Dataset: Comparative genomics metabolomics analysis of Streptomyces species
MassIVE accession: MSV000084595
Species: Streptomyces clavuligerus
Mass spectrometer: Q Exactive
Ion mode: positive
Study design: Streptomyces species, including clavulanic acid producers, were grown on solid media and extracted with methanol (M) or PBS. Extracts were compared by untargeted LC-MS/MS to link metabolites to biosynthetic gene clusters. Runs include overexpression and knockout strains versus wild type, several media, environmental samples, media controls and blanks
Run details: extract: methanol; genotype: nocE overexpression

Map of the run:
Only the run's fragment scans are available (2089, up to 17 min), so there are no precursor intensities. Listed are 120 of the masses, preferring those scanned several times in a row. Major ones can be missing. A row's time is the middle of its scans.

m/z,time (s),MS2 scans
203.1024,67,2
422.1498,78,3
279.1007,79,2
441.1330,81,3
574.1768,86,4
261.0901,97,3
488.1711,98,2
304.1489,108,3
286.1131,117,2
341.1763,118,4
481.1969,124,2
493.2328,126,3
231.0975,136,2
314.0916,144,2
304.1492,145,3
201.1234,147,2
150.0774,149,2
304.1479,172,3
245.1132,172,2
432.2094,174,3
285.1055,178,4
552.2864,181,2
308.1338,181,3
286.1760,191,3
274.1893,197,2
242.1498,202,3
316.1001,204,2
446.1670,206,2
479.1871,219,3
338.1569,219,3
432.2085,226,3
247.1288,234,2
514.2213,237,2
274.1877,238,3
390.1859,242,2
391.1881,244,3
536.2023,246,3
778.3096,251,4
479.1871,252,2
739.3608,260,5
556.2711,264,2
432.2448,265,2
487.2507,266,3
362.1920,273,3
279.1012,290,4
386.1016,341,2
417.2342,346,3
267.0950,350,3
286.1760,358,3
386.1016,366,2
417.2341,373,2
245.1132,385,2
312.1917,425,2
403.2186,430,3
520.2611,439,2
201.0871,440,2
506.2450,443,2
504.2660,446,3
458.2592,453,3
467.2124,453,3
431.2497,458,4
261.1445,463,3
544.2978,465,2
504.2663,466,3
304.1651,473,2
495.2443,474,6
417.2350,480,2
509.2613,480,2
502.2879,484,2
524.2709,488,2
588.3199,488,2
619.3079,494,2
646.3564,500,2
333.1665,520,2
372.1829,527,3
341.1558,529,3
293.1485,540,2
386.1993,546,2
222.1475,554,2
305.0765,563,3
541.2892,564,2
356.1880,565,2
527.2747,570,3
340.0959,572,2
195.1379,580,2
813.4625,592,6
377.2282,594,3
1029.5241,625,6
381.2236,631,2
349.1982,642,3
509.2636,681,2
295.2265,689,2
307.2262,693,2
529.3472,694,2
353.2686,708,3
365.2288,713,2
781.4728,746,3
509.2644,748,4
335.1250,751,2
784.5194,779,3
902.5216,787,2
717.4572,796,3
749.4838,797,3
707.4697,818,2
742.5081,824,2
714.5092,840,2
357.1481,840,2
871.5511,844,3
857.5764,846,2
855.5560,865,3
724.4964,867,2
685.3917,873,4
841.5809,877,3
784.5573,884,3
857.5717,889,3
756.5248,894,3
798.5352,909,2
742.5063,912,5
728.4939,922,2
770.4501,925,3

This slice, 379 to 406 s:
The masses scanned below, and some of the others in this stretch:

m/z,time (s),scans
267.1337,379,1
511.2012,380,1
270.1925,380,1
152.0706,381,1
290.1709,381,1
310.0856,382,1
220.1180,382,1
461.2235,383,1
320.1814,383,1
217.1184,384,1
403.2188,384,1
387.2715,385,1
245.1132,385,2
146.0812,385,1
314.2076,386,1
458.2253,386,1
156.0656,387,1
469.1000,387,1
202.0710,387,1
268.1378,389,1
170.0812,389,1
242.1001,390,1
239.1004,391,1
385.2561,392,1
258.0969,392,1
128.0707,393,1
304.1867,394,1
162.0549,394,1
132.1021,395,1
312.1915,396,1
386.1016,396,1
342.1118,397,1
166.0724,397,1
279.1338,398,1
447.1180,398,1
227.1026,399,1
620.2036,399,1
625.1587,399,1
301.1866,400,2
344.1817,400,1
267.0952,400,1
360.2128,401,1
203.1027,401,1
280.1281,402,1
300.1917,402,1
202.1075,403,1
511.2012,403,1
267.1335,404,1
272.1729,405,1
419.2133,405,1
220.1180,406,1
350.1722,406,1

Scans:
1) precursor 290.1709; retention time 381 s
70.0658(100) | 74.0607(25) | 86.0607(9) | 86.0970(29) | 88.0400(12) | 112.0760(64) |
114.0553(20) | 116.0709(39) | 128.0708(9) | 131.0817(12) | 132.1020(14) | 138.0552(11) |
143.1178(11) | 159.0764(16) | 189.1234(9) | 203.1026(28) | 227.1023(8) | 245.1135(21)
Tentative composition C12H24N3O5+.
Annotated peaks: 70.0658 C4H8N+ | 74.0607 C3H8NO+ | 86.0607 C4H8NO+ | 86.0970 C5H12N+ | 88.0400 C3H6NO2+ | 112.0760 C6H10NO+ | 114.0553 C5H8NO2+ | 116.0709 C5H10NO2+ | 128.0708 C6H10NO2+ | 131.0817 C5H11N2O2+ | 132.1020 C6H14NO2+ | 138.0552 C7H8NO2+ | 143.1178 C7H15N2O+ | 159.0764 C6H11N2O3+ | 189.1234 C8H17N2O3+ | 203.1026 C8H15N2O4+ (C4H9NO lost) | 227.1023 C10H15N2O4+ | 245.1135 C10H17N2O5+ (C2H7N lost)

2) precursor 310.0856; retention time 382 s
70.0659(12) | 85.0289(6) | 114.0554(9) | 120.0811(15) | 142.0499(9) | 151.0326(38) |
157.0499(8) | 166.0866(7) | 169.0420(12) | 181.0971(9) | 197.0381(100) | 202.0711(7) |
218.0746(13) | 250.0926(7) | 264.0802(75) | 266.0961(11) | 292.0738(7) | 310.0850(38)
Ion C13H16N3O4S+, likely [M+H]+ of C13H15N3O4S; structure open.
Annotated peaks: 70.0659 C4H8N+ | 85.0289 C4H5O2+ | 114.0554 C5H8NO2+ | 120.0811 C8H10N+ | 142.0499 C6H8NO3+ | 151.0326 C7H7N2S+ | 157.0499 C7H9O4+ | 166.0866 C9H12NO2+ | 181.0971 C9H13N2O2+ | 197.0381 C8H9N2O2S+ | 218.0746 C11H12N3S+ (C2H4O4 lost) | 264.0802 C12H14N3O2S+ (CH2O2 lost) | 266.0961 C12H16N3O2S+ (CO2 lost) | 310.0850 precursor

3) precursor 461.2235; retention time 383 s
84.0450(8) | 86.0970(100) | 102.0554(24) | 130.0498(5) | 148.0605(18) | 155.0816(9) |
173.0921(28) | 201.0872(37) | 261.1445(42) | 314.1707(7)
Ion C19H33N4O9+, likely [M+H]+ of C19H32N4O9; structure open. Likely class: Polypeptides.
Annotated peaks: 84.0450 C4H6NO+ | 86.0970 C5H12N+ | 102.0554 C4H8NO2+ | 130.0498 C5H8NO3+ | 148.0605 C5H10NO4+ | 155.0816 C7H11N2O2+ | 173.0921 C7H13N2O3+ | 201.0872 C8H13N2O4+ | 261.1445 C11H21N2O5+ | 314.1707 C14H24N3O5+

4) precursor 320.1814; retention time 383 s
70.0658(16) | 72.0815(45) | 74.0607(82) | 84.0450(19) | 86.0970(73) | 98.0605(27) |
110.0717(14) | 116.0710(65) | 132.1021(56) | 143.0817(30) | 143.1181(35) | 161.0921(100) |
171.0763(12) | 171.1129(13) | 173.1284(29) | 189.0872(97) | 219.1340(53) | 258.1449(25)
Ion C13H26N3O6+, likely [M+H]+ of C13H25N3O6; structure open. Likely class: Polypeptides.
Annotated peaks: 70.0658 C4H8N+ | 72.0815 C4H10N+ | 74.0607 C3H8NO+ | 84.0450 C4H6NO+ | 86.0970 C5H12N+ | 98.0605 C5H8NO+ | 110.0717 C5H8N3+ | 116.0710 C5H10NO2+ | 132.1021 C6H14NO2+ | 143.0817 C6H11N2O2+ | 143.1181 C7H15N2O+ | 161.0921 C6H13N2O3+ | 171.0763 C7H11N2O3+ | 171.1129 C8H15N2O2+ | 173.1284 C8H17N2O2+ | 189.0872 C7H13N2O4+ | 219.1340 C9H19N2O4+ | 258.1449 C11H20N3O4+ (C2H6O2 lost)

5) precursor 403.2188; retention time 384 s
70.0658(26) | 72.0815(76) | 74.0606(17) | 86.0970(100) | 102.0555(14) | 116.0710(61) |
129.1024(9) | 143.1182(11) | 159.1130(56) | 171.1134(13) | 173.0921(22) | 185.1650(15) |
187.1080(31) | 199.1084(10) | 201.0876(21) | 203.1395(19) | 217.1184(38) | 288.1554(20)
Ion C17H31N4O7+, likely [M+H]+ of C17H30N4O7; structure open.
Annotated peaks: 70.0658 C4H8N+ | 72.0815 C4H10N+ | 74.0606 C3H8NO+ | 86.0970 C5H12N+ | 102.0555 C4H8NO2+ | 116.0710 C5H10NO2+ | 129.1024 C6H13N2O+ | 143.1182 C7H15N2O+ | 159.1130 C7H15N2O2+ | 171.1134 C8H15N2O2+ | 173.0921 C7H13N2O3+ | 185.1650 C10H21N2O+ | 187.1080 C8H15N2O3+ | 199.1084 C9H15N2O3+ | 201.0876 C8H13N2O4+ | 203.1395 C9H19N2O3+ | 217.1184 C9H17N2O4+ | 288.1554 C12H22N3O5+

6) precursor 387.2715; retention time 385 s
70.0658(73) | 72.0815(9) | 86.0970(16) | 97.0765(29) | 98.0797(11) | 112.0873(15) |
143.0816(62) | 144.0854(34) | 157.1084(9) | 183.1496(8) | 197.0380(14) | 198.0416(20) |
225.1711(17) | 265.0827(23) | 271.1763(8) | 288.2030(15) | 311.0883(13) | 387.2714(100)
Tentative composition C17H35N6O4+.
Possible structures for C17H34N6O4 [M+H]+ (probability): valylleucylarginine, CC(C)CC(NC(=O)C(N)C(C)C)C(=O)NC(CCCN=C(N)N)C(=O)O 7% | Arg-Leu-Val, CC(C)CC(NC(=O)C(N)CCCN=C(N)N)C(=O)NC(C(=O)O)C(C)C 7% | Arg-Ile-Val, CCC(C)C(NC(=O)C(N)CCCN=C(N)N)C(=O)NC(C(=O)O)C(C)C 5% | Val-Arg-Ile, CCC(C)C(NC(=O)C(CCCN=C(N)N)NC(=O)C(N)C(C)C)C(=O)O 4% | CCOC(=O)C(C)NC(=O)C(NC(=O)C(N)CCCN=C(N)N)C(C)CC (in silico) 4% | not listed 73%
Annotated peaks: 70.0658 C4H8N+ | 72.0815 C4H10N+ | 86.0970 C5H12N+ | 97.0765 C5H9N2+ | 112.0873 C5H10N3+ | 143.0816 C6H11N2O2+ | 157.1084 C6H13N4O+ | 183.1496 C10H19N2O+ | 225.1711 C11H21N4O+ | 271.1763 C12H23N4O3+ | 288.2030 C12H26N5O3+ (C5H9NO lost) | 387.2714 precursor

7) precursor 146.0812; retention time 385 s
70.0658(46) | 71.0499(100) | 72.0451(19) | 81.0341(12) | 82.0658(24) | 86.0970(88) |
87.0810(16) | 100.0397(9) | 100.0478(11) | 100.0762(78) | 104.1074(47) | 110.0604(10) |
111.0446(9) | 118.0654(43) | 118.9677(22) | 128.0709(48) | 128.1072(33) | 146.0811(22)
Ion C6H12NO3+, likely [M+H]+ of C6H11NO3; structure open.
Annotated peaks: 70.0658 C4H8N+ (C2H4O3 lost) | 71.0499 C4H7O+ (C2H5NO2 lost) | 72.0451 C3H6NO+ (C3H6O2 lost) | 81.0341 C5H5O+ | 82.0658 C5H8N+ (CH2O2 + H2O lost) | 87.0810 C5H11O+ (CHNO2 lost) | 100.0397 C4H6NO2+ (C2H6O lost) | 100.0762 C5H10NO+ (CH2O2 lost) | 110.0604 C6H8NO+ (2 H2O lost) | 111.0446 C6H7O2+ (H2O + NH3 lost) | 128.0709 C6H10NO2+ (H2O lost) | 146.0811 precursor

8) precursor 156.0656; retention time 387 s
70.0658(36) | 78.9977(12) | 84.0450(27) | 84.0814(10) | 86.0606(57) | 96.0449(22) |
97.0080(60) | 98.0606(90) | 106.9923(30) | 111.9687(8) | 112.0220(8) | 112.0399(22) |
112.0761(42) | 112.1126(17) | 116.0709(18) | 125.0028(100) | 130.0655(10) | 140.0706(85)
Composition C7H10NO3+; not identified further.
Annotated peaks: 70.0658 C4H8N+ (C3H2O3 lost) | 84.0450 C4H6NO+ (C3H4O2 lost) | 84.0814 C5H10N+ (C2O3 lost) | 86.0606 C4H8NO+ (C3H2O2 lost) | 96.0449 C5H6NO+ (C2H4O2 lost) | 98.0606 C5H8NO+ (C2H2O2 lost) | 112.0399 C5H6NO2+ (C2H4O lost) | 112.0761 C6H10NO+ (CO2 lost)

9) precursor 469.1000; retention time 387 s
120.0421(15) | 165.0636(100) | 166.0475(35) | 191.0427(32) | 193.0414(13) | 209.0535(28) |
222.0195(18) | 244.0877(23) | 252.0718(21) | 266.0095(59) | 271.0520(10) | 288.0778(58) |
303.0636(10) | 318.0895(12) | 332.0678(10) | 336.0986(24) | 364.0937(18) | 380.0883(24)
[M+Na]+ of C16H22N4O9S; probably Cephamycin C, COC1(NC(=O)CCCC(N)C(=O)O)C(=O)N2C(C(=O)O)=C(COC(N)=O)CSC21 or a near isomer.
Possible structures for C16H22N4O9S [M+Na]+ (probability): Cephamycin C, COC1(NC(=O)CCCC(N)C(=O)O)C(=O)N2C(C(=O)O)=C(COC(N)=O)CSC21 22% | COC1C(=O)N2C(C(=O)O)=C(COC(N)=O)C(NC(=O)CCCC(N)C(=O)O)SC12 4% | not listed 74%
Annotated peaks: 120.0421 C5H7NNaO+ | 165.0636 C6H10N2NaO2+ | 166.0475 C6H9NNaO3+ | 191.0427 C7H8N2NaO3+ | 193.0414 C7H10N2NaOS+ | 209.0535 C7H10N2NaO4+ | 252.0718 C8H14NO8+ | 288.0778 C12H15N3NaO2S+ | 303.0636 C9H16N2NaO6S+ | 318.0895 C13H17N3NaO3S+ | 332.0678 C13H15N3NaO4S+ | 336.0986 C13H19N3NaO4S+ | 364.0937 C14H19N3NaO5S+ | 380.0883 C14H19N3NaO6S+ (C2H3NO3 lost)

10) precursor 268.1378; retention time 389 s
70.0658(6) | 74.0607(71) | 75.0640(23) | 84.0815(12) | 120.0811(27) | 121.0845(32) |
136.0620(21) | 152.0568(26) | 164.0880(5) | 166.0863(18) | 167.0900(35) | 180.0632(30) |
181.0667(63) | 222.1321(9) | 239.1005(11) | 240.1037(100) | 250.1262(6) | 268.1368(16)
Tentative composition C13H19N2O4+. The selected precursor is its M+1 isotope peak.

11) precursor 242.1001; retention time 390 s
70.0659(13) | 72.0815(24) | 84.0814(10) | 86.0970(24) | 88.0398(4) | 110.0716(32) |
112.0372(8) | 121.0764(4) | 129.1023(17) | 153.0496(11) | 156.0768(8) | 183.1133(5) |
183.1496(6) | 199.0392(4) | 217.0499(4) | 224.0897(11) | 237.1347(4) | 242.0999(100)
Composition C9H17NNaO5+; not identified further.
Annotated peaks: 70.0659 C4H8N+ | 72.0815 C4H10N+ | 84.0814 C5H10N+ | 86.0970 C5H12N+ | 88.0398 C3H6NO2+ | 112.0372 C3H7NNaO2+ | 224.0897 C9H15NNaO4+ (H2O lost) | 242.0999 precursor

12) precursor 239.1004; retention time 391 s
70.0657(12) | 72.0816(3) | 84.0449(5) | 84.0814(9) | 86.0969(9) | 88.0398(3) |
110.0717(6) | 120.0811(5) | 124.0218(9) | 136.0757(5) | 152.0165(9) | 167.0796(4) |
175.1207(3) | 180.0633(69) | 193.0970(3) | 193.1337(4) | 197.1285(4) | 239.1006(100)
[M+Na]+ of C9H16N2O4; a weak lead is CC(CC(N)=O)N1CC(O)CC1C(=O)O or something close to it. Likely class: Carboxylic acids and derivatives.
Possible structures for C9H16N2O4 [M+Na]+ (probability): CC(CC(N)=O)N1CC(O)CC1C(=O)O 40% | 2,5-Bis(acetylamino)pentanoic acid, CC(=O)NCCCC(NC(C)=O)C(=O)O 4% | not listed 56%
Annotated peaks: 70.0657 C4H8N+ | 72.0816 C4H10N+ | 84.0449 C4H6NO+ | 84.0814 C5H10N+ | 86.0969 C5H12N+ | 88.0398 C3H6NO2+ | 120.0811 C8H10N+ | 136.0757 C8H10NO+ | 167.0796 C6H12N2NaO2+ (C3H4O2 lost) | 180.0633 C7H11NNaO3+ (C2H5NO lost) | 239.1006 precursor

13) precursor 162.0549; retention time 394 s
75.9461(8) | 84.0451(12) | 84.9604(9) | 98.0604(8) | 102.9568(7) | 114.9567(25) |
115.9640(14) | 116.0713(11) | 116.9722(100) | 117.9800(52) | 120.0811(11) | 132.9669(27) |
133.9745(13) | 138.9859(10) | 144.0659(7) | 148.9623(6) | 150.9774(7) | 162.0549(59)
Tentative composition C9H8NO2+. A better scan would help confirm this. Much of the strong signal is not assigned to this ion.

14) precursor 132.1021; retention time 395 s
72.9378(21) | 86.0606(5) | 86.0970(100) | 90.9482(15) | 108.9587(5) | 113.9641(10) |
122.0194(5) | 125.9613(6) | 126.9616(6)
[M+H]+ of C6H13NO2; a weak lead is Leucine, CC(C)CC(N)C(=O)O or something close to it. Likely class: Carboxylic acids and derivatives.
Annotated peaks: 86.0606 C4H8NO+ (C2H6O lost) | 86.0970 C5H12N+ (CH2O2 lost)

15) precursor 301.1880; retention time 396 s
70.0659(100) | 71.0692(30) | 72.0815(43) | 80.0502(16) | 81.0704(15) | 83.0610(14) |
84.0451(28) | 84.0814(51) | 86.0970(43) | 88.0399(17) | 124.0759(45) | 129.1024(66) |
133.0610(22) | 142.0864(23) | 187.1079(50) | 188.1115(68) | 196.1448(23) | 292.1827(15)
By mass alone: 142.0864 C7H12NO2+, 129.1024 C6H13N2O+, 124.0759 C7H10NO+, 88.0399 C3H6NO2+, 86.0970 C5H12N+, 84.0814 C5H10N+, 84.0451 C4H6NO+, 83.0610 C4H7N2+, 81.0704 C6H9+, 80.0502 C5H6N+, 72.0815 C4H10N+, 70.0659 C4H8N+. Possible markers: 86.0970 (leucine or isoleucine immonium), 84.0814 (lysine or pipecolate immonium), 84.0451 (glutamate or glutamine fragment). Formula: undetermined. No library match.

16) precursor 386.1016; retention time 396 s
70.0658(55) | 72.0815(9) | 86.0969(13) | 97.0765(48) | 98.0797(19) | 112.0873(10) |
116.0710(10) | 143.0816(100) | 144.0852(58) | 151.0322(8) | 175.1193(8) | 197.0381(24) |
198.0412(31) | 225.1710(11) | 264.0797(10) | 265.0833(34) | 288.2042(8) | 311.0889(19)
By mass alone: 143.0816 C6H11N2O2+, 116.0710 C5H10NO2+, 112.0873 C5H10N3+, 97.0765 C5H9N2+, 86.0969 C5H12N+, 72.0815 C4H10N+, 70.0658 C4H8N+. Possible markers: 70.0658 (proline immonium). Formula: undetermined. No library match.

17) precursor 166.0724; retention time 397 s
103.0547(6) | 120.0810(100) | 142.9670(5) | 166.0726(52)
Tentative composition C6H8N5O+. Much of the strong signal is not assigned to this ion.

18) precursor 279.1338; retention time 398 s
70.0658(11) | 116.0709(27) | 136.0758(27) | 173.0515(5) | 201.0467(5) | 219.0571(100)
Tentative composition C14H19N2O4+.

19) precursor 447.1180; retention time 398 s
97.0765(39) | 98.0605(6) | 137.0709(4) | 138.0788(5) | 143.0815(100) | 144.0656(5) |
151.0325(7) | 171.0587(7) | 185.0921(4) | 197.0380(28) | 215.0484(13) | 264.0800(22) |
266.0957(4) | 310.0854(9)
Tentatively Cephamycin C, COC1(NC(=O)CCCC(N)C(=O)O)C(=O)N2C(C(=O)O)=C(COC(N)=O)CSC21 (C16H22N4O9S, [M+H]+).
Possible structures for C16H22N4O9S [M+H]+ (probability): Cephamycin C, COC1(NC(=O)CCCC(N)C(=O)O)C(=O)N2C(C(=O)O)=C(COC(N)=O)CSC21 69% | not listed 31%
Annotated peaks: 97.0765 C5H9N2+ | 98.0605 C5H8NO+ | 137.0709 C7H9N2O+ | 143.0815 C6H11N2O2+ | 144.0656 C6H10NO3+ | 151.0325 C7H7N2S+ | 171.0587 C7H11N2OS+ | 185.0921 C8H13N2O3+ | 197.0380 C8H9N2O2S+ | 215.0484 C8H11N2O3S+ | 264.0800 C12H14N3O2S+ | 266.0957 C12H16N3O2S+ | 310.0854 C13H16N3O4S+

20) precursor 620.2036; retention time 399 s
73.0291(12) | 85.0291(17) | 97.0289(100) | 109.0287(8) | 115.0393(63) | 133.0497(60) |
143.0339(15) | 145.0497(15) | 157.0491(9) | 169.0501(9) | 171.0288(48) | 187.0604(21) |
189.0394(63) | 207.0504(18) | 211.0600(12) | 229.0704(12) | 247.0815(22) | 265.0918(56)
[M+NH4]+ of C22H34O19; a weak lead is Ribocitrin, O=C(O)CCC(CC(=O)O)(OC1OC(CO)C(OC2OC(CO)C(O)C2OC2OC(CO)C(O)C2O)C1O)C(=O)O or something close to it. Likely class: Organooxygen compounds.
Possible structures for C22H34O19 [M+NH4]+ (probability): Ribocitrin, O=C(O)CCC(CC(=O)O)(OC1OC(CO)C(OC2OC(CO)C(O)C2OC2OC(CO)C(O)C2O)C1O)C(=O)O 28% | O=C(O)CCC(CC(=O)O)(OC1OC(CO)C(OC2OC(CO)C(O)C2O)C1OC1OC(CO)C(O)C1O)C(=O)O 11% | not listed 61%
Annotated peaks: 73.0291 C3H5O2+ | 85.0291 C4H5O2+ | 97.0289 C5H5O2+ | 109.0287 C6H5O2+ | 115.0393 C5H7O3+ | 133.0497 C5H9O4+ | 143.0339 C6H7O4+ | 145.0497 C6H9O4+ | 157.0491 C7H9O4+ | 169.0501 C8H9O4+ | 171.0288 C7H7O5+ | 187.0604 C8H11O5+ | 189.0394 C7H9O6+ | 207.0504 C7H11O7+ | 211.0600 C10H11O5+ | 229.0704 C10H13O6+ | 247.0815 C10H15O7+ | 265.0918 C10H17O8+

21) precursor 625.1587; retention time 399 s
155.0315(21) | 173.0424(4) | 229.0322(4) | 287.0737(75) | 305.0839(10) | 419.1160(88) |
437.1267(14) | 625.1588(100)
Elutes with scan 20, and the two masses fit one molecule, C22H34O19, as [M+NH4]+ there and [M+Na]+ here. The ion is then C22H34NaO19+.
Possible structures for C22H34O19 [M+Na]+ (probability): Ribocitrin, O=C(O)CCC(CC(=O)O)(OC1OC(CO)C(OC2OC(CO)C(O)C2OC2OC(CO)C(O)C2O)C1O)C(=O)O 46% | O=C(O)CCC(CC(=O)O)(OC1OC(CO)C(OC2OC(CO)C(O)C2O)C1OC1OC(CO)C(O)C1O)C(=O)O 18% | not listed 36%
Annotated peaks: 155.0315 C5H8NaO4+ | 173.0424 C5H10NaO5+ | 229.0322 C7H10NaO7+ | 287.0737 C10H16NaO8+ | 305.0839 C10H18NaO9+ | 419.1160 C15H24NaO12+ | 437.1267 C15H26NaO13+ | 625.1588 precursor

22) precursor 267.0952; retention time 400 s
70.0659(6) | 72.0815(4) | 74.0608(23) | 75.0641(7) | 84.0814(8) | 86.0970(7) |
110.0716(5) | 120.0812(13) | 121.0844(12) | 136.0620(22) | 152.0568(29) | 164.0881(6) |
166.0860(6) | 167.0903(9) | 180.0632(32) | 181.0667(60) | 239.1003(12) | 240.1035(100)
Composition C10H16N2NaO5+; not identified further. This ion alone may not settle the call. Much of the strong signal is not assigned to this ion.

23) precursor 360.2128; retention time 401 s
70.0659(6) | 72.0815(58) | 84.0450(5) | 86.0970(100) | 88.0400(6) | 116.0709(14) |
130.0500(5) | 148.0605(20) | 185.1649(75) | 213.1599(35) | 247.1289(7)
[M+H]+ of C16H29N3O6; a weak lead is Ile-Val-Glu, CCC(C)C(N)C(=O)NC(C(=O)NC(CCC(=O)O)C(=O)O)C(C)C or something close to it. Likely class: Polypeptides.
Possible structures for C16H29N3O6 [M+H]+ (probability): Ile-Val-Glu, CCC(C)C(N)C(=O)NC(C(=O)NC(CCC(=O)O)C(=O)O)C(C)C 29% | Leu-Val-Glu, CC(C)CC(N)C(=O)NC(C(=O)NC(CCC(=O)O)C(=O)O)C(C)C 6% | Val-Ile-Glu, CCC(C)C(NC(=O)C(N)C(C)C)C(=O)NC(CCC(=O)O)C(=O)O 4% | not listed 61%
Annotated peaks: 70.0659 C4H8N+ | 72.0815 C4H10N+ | 84.0450 C4H6NO+ | 86.0970 C5H12N+ | 88.0400 C3H6NO2+ | 116.0709 C5H10NO2+ | 130.0500 C5H8NO3+ | 148.0605 C5H10NO4+ | 185.1649 C10H21N2O+ | 213.1599 C11H21N2O2+ | 247.1289 C10H19N2O5+

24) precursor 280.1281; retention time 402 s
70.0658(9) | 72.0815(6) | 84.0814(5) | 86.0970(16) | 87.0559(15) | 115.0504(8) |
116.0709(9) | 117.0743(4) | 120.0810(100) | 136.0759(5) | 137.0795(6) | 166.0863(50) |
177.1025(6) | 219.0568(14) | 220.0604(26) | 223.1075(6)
[M+H]+ of C13H17N3O4; probably Gly-Gly-Phe, NCC(=O)NCC(=O)NC(Cc1ccccc1)C(=O)O or a near isomer. Likely class: Carboxylic acids and derivatives.
Annotated peaks: 70.0658 C4H8N+ | 72.0815 C4H10N+ | 84.0814 C5H10N+ | 86.0970 C5H12N+ | 87.0559 C3H7N2O+ | 115.0504 C4H7N2O2+ | 116.0709 C5H10NO2+ | 120.0810 C8H10N+ | 136.0759 C8H10NO+ | 166.0863 C9H12NO2+ | 177.1025 C10H13N2O+ | 220.0604 C11H10NO4+ (C2H8N2 lost) | 223.1075 C11H15N2O3+ (C2H3NO lost)

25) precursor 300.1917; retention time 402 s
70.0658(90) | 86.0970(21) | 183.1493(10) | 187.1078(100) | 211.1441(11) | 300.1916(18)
Ion C14H26N3O4+, likely [M+H]+ of C14H25N3O4; structure open. Likely class: Carboxylic acids and derivatives.
Possible structures for C14H25N3O4 [M+H]+ (probability): Ile-Pro-Ala, CCC(C)C(N)C(=O)N1CCCC1C(=O)NC(C)C(=O)O 16% | Leu-Pro-Ala, CC(C)CC(N)C(=O)N1CCCC1C(=O)NC(C)C(=O)O 11% | not listed 73%
Annotated peaks: 70.0658 C4H8N+ | 86.0970 C5H12N+ | 183.1493 C10H19N2O+ | 187.1078 C8H15N2O3+ | 211.1441 C11H19N2O2+ (C3H7NO2 lost) | 300.1916 precursor

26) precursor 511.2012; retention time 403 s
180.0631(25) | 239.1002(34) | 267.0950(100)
Tentative composition C20H32N4NaO10+.
Annotated peaks: 180.0631 C7H11NNaO3+ | 239.1002 C9H16N2NaO4+

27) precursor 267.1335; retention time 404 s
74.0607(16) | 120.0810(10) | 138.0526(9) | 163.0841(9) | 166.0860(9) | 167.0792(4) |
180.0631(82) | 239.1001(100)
Composition C13H19N2O4+; not identified further. Much of the strong signal is not assigned to this ion.

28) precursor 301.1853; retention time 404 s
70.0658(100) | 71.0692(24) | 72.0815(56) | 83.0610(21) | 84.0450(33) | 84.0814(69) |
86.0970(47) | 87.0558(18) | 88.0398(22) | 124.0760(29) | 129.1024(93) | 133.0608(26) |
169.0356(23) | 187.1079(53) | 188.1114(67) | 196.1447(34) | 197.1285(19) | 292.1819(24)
By mass alone: 129.1024 C6H13N2O+, 88.0398 C3H6NO2+, 87.0558 C3H7N2O+, 86.0970 C5H12N+, 84.0814 C5H10N+, 84.0450 C4H6NO+, 83.0610 C4H7N2+, 72.0815 C4H10N+, 70.0658 C4H8N+. Possible markers: 86.0970 (leucine or isoleucine immonium), 84.0814 (lysine or pipecolate immonium), 84.0450 (glutamate or glutamine fragment). Formula: undetermined. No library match.

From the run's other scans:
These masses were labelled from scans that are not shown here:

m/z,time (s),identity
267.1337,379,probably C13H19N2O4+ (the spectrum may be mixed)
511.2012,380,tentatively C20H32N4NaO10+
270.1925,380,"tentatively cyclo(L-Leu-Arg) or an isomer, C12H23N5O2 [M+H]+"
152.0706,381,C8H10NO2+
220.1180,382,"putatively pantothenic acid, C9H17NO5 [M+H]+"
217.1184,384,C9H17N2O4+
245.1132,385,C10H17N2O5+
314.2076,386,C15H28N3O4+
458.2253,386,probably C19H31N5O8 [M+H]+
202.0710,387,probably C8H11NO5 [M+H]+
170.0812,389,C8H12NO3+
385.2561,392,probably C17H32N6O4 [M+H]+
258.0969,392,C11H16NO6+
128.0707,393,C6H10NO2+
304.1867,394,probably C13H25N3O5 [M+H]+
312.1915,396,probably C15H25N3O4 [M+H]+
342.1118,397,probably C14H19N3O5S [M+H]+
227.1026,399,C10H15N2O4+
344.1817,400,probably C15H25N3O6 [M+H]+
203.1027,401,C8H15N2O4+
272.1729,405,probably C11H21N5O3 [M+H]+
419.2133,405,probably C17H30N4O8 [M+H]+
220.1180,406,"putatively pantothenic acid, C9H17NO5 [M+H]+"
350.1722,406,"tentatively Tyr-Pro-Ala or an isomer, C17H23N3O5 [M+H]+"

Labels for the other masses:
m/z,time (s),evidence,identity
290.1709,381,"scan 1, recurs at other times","tentatively C12H24N3O5+ (perhaps background, or a peak's tail)"
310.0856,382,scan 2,probably C13H15N3O4S [M+H]+
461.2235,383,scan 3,probably C19H32N4O9 [M+H]+
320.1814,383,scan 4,probably C13H25N3O6 [M+H]+
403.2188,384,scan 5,probably C17H30N4O7 [M+H]+
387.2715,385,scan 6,tentatively C17H35N6O4+
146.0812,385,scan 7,probably C6H11NO3 [M+H]+
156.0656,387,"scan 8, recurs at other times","C7H10NO3+ (perhaps background, or a peak's tail)"
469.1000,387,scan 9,"likely Cephamycin C or an isomer, C16H22N4O9S [M+Na]+"
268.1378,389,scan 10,perhaps an isotope peak of C13H19N2O4+
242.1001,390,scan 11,C9H17NNaO5+
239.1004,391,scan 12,"tentatively CC(CC(N)=O)N1CC(O)CC1C(=O)O or an isomer, C9H16N2O4 [M+Na]+"
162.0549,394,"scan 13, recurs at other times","tentatively C9H8NO2+ (the spectrum may be mixed) (perhaps background, or a peak's tail)"
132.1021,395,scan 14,"tentatively Leucine or an isomer, C6H13NO2 [M+H]+"
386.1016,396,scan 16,unknown
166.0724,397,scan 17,tentatively C6H8N5O+ (the spectrum may be mixed)
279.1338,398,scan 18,tentatively C14H19N2O4+
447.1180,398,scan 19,"tentatively Cephamycin C, C16H22N4O9S [M+H]+"
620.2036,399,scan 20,"tentatively Ribocitrin or an isomer, C22H34O19 [M+NH4]+"
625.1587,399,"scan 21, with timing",probably [M+Na]+ of the molecule that gives 620.2036 (tentatively Ribocitrin or an isomer)
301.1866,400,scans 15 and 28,unknown
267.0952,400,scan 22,probably C10H16N2NaO5+ (the spectrum may be mixed)
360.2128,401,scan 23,"tentatively Ile-Val-Glu or an isomer, C16H29N3O6 [M+H]+"
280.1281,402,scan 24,"likely Gly-Gly-Phe or an isomer, C13H17N3O4 [M+H]+"
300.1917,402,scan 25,probably C14H25N3O4 [M+H]+
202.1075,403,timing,probably [M+H-H2O]+ of the molecule that gives 220.1180 (putatively pantothenic acid)
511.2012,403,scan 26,tentatively C20H32N4NaO10+
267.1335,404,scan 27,probably C13H19N2O4+ (the spectrum may be mixed)

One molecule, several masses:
- At 399 s, 2 masses probably come from one molecule, tentatively Ribocitrin or an isomer (C22H34O19): 620.2036 [M+NH4]+ and 625.1587 [M+Na]+.
- At 406 s, 2 masses probably come from one molecule, putatively pantothenic acid (C9H17NO5): 220.1180 [M+H]+ and 202.1075 [M+H-H2O]+.